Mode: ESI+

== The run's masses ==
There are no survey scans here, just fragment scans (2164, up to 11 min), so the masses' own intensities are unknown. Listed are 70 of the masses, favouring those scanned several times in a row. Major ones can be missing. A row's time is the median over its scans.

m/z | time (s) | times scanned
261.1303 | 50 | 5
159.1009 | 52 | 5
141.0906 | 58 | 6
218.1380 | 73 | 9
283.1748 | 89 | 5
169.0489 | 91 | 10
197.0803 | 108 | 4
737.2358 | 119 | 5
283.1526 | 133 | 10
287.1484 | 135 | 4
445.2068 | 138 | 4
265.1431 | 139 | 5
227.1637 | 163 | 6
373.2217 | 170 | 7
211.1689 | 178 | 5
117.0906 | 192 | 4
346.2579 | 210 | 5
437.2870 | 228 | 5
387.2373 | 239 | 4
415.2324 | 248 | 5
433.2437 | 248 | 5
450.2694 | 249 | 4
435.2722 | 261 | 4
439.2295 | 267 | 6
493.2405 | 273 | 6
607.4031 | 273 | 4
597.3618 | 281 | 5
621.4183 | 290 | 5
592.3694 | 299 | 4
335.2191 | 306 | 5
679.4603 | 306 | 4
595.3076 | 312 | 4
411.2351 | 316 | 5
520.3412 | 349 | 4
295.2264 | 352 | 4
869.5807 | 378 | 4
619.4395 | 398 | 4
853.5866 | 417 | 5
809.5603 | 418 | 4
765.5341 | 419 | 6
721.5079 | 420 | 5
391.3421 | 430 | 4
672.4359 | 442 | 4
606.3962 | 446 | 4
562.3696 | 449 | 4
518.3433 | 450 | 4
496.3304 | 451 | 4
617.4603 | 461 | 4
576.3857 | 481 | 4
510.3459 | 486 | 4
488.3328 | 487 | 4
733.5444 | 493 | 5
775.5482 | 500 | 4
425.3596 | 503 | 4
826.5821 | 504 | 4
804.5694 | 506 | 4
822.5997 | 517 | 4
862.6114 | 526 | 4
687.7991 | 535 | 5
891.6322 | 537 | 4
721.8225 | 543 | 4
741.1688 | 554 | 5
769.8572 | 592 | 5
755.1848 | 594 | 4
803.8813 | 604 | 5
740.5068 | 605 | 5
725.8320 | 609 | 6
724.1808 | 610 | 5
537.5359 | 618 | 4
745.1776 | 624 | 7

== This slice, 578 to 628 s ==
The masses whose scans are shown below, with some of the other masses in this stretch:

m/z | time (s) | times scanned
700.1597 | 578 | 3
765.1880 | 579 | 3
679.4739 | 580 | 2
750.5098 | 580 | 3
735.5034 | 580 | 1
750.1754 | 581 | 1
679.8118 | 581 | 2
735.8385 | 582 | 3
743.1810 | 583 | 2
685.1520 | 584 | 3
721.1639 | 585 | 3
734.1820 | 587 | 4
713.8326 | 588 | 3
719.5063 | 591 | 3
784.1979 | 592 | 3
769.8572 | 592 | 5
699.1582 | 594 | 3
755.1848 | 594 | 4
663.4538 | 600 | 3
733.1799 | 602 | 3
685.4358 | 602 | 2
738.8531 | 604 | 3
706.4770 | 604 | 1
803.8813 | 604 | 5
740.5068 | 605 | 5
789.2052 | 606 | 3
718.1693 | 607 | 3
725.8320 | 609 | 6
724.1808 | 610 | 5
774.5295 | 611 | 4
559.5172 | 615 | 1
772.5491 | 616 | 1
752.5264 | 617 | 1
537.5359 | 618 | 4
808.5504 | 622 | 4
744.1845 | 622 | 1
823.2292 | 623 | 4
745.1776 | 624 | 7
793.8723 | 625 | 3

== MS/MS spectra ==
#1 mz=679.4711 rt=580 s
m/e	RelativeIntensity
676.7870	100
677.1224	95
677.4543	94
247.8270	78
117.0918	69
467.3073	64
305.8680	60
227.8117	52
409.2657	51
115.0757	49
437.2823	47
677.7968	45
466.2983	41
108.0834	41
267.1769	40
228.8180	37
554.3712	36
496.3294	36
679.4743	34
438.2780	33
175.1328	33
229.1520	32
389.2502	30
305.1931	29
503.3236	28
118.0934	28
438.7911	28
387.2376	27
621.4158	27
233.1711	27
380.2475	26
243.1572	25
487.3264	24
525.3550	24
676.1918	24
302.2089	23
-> Fragments with one fitting formula: 115.0757 C6H11O2+. No confident formula. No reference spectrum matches.

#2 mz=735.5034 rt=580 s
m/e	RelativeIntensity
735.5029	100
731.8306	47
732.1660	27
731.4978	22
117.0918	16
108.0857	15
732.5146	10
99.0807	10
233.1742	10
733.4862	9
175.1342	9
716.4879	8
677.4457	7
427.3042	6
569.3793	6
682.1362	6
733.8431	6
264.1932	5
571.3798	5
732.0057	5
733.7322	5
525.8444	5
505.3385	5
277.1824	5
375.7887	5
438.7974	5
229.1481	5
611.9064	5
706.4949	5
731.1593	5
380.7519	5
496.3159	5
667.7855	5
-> Best ion formula, uncertain: C42H71O10+. This scan alone may not settle the call.

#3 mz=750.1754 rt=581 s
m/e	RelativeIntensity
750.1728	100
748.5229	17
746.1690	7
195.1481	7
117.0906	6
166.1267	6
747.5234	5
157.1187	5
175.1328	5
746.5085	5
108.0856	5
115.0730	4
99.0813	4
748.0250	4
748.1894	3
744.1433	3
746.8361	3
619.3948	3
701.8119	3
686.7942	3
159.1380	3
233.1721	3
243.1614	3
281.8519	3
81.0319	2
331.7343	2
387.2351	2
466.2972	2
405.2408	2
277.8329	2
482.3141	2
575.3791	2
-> Fragments with one fitting formula: 159.1380 C9H19O2+, 117.0906 C6H13O2+. No confident formula. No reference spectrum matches.

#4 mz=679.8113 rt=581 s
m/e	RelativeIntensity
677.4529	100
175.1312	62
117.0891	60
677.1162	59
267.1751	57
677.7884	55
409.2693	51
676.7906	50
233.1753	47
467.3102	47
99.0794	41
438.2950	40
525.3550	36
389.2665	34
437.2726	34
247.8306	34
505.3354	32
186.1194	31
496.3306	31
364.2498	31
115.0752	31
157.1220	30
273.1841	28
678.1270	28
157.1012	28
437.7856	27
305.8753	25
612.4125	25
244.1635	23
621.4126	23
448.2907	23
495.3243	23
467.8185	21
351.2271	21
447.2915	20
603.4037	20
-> Fragments with one fitting formula: 157.1220 C9H17O2+, 157.1012 C12H13+, 115.0752 C6H11O2+. No confident formula. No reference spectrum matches.

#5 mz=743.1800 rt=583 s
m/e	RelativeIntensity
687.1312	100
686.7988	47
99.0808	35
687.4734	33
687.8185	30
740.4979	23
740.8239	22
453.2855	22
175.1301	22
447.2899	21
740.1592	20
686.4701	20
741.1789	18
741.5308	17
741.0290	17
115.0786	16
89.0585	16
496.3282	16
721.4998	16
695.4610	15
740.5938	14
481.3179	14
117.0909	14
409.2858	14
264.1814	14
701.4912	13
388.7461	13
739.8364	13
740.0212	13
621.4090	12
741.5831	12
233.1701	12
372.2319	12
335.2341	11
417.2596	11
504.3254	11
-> Fragments with one fitting formula: 117.0909 C6H13O2+, 99.0808 C6H11O+. No confident formula. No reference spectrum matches.

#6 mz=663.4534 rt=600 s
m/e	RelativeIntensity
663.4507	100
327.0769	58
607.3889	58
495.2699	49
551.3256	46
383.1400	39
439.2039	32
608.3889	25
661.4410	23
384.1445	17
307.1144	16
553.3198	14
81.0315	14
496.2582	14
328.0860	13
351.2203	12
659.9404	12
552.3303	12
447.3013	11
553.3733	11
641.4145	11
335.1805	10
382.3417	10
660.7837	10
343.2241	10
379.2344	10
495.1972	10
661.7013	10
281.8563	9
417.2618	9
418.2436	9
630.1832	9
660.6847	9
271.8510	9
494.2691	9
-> Likely Tris(2,4-di-tert-butylphenyl)phosphate, CC(C)(C)c1ccc(OP(=O)(Oc2ccc(C(C)(C)C)cc2C(C)(C)C)Oc2ccc(C(C)(C)C)cc2C(C)(C)C)c(C(C)(C)C)c1 or a close isomer (C42H63O4P, [M+H]+).

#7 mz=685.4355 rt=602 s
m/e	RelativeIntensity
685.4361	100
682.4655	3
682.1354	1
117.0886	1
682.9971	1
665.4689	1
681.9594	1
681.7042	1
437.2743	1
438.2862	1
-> Comes out with scan 6, and together they fit one molecule, C42H63O4P, as [M+H]+ there and [M+Na]+ here. That would make the ion C42H63NaO4P+.

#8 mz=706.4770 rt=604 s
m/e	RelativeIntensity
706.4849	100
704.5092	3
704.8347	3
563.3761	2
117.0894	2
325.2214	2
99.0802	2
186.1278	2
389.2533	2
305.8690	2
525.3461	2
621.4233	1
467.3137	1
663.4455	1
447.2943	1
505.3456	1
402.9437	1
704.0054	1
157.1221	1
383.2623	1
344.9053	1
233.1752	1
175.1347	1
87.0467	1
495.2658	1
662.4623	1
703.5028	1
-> Fragments with one fitting formula: 157.1221 C9H17O2+, 99.0802 C6H11O+. No confident formula. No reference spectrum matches.

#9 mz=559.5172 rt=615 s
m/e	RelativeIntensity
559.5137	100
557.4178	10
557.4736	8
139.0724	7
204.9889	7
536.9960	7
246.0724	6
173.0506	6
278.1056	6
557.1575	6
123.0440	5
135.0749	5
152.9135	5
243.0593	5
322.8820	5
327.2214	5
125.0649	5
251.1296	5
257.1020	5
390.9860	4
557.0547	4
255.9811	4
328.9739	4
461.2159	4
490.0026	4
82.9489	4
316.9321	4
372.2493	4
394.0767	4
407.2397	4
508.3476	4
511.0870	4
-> The ion is C34H68N2NaO2+. Another ion of the same compound would help confirm this.

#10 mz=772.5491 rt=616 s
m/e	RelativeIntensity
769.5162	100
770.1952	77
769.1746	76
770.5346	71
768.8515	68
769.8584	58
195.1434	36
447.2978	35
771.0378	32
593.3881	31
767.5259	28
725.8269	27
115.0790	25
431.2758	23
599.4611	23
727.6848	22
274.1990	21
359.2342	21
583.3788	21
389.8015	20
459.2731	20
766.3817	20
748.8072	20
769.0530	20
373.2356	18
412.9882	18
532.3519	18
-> Best ion formula, uncertain: C42H79NO9P+. Some main peaks are unassigned, so the spectrum may be mixed.

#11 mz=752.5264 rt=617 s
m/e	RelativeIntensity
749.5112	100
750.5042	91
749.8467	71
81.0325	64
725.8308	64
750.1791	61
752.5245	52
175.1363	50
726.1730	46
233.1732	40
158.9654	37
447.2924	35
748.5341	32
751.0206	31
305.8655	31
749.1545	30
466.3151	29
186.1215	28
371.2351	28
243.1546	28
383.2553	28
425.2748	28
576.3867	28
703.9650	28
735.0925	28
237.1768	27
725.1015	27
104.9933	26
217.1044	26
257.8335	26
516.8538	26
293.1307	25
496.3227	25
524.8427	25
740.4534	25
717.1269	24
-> Best ion formula, uncertain: C42H75NO8P+. This scan alone may not settle the call. Some main peaks are unassigned, so the spectrum may be mixed.

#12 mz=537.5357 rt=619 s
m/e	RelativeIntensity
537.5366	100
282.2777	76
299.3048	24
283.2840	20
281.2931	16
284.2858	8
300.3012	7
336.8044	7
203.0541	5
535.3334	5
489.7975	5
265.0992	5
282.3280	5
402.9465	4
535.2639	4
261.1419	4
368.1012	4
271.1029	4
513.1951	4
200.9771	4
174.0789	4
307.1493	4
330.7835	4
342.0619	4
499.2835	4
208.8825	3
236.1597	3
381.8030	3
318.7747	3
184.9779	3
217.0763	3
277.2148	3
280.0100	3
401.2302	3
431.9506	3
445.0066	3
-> C34H69N2O2+; most likely C34H68N2O2 as [M+H]+. No structure assigned. (p = 0.81).
Annotated peaks:
- 281.2931 C18H37N2+
- 282.2777 C18H36NO+
- 299.3048 C18H39N2O+
- 537.5366 precursor
Candidates for C34H68N2O2 [M+H]+, with the chance of each:
- N-[2-(hexadecanoylamino)ethyl]hexadecanamide, CCCCCCCCCCCCCCCC(=O)NCCNC(=O)CCCCCCCCCCCCCCC (33%)
- 2-hexyl-N-[2-(2-hexyldecanoylamino)ethyl]decanamide, CCCCCCCCC(CCCCCC)C(=O)NCCNC(=O)C(CCCCCC)CCCCCCCC (5%)
- none of these (62%)

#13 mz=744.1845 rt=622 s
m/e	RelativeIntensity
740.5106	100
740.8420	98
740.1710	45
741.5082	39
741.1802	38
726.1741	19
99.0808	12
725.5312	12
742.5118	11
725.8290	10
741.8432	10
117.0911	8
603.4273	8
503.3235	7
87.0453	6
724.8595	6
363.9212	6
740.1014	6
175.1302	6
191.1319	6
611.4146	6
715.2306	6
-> Neutral losses: H2O to 726.1741. Fragments with one fitting formula: 117.0911 C6H13O2+, 99.0808 C6H11O+. No confident formula. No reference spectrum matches.

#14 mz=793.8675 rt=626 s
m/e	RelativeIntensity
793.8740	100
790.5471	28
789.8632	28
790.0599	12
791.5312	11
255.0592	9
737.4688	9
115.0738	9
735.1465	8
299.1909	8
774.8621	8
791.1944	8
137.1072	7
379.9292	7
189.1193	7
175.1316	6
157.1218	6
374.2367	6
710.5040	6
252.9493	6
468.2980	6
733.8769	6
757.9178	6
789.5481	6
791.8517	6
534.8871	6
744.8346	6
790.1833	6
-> Fragments with one fitting formula: 157.1218 C9H17O2+, 137.1072 C8H13N2+. No confident formula. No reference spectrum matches.

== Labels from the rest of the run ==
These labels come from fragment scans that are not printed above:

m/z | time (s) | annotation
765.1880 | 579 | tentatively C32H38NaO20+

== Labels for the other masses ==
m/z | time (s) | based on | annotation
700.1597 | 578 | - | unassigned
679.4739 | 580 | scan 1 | unassigned
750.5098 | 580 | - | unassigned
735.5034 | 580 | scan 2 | tentatively C42H71O10+
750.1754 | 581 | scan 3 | unassigned
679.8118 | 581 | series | probably a PEG-type polymer or detergent, in a series with steps of C2H4O
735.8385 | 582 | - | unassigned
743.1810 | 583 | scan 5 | unassigned
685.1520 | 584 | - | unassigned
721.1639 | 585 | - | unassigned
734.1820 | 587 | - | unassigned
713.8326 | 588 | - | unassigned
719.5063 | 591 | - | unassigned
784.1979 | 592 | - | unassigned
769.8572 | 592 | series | probably a PEG-type polymer or detergent, in a series with steps of C2H4O
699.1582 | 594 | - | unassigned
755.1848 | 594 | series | probably a PEG-type polymer or detergent, in a series with steps of C2H4O
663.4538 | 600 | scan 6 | likely Tris(2,4-di-tert-butylphenyl)phosphate or an isomer, C42H63O4P [M+H]+, usually a lab contaminant
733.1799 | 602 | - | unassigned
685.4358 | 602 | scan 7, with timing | probably [M+Na]+ of the molecule that gives 663.4538 (likely Tris(2,4-di-tert-butylphenyl)phosphate or an isomer), usually a lab contaminant
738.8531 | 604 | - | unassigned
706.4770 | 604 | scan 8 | unassigned
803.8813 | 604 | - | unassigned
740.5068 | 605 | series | probably a PEG-type polymer or detergent, in a series with steps of C2H4O
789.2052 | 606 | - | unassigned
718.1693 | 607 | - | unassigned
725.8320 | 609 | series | probably a PEG-type polymer or detergent, in a series with steps of C2H4O
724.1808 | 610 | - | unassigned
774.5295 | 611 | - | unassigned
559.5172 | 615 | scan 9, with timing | probably [M+Na]+ of the molecule that gives 537.5359 (C34H68N2O2)
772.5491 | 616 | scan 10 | tentatively C42H79NO9P+ (the spectrum may be mixed)
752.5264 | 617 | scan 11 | tentatively C42H75NO8P+ (the spectrum may be mixed)
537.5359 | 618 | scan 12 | probably C34H68N2O2 [M+H]+
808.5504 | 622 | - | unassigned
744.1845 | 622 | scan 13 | unassigned
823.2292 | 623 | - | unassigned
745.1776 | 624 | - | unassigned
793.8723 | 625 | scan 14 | unassigned

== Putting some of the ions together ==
- At 600 s, 2 masses probably come from one molecule, likely Tris(2,4-di-tert-butylphenyl)phosphate or an isomer (C42H63O4P), usually a lab contaminant: 663.4538 [M+H]+ and 685.4358 [M+Na]+.
- At 618 s, 2 masses probably come from one molecule, C34H68N2O2: 537.5359 [M+H]+ and 559.5172 [M+Na]+.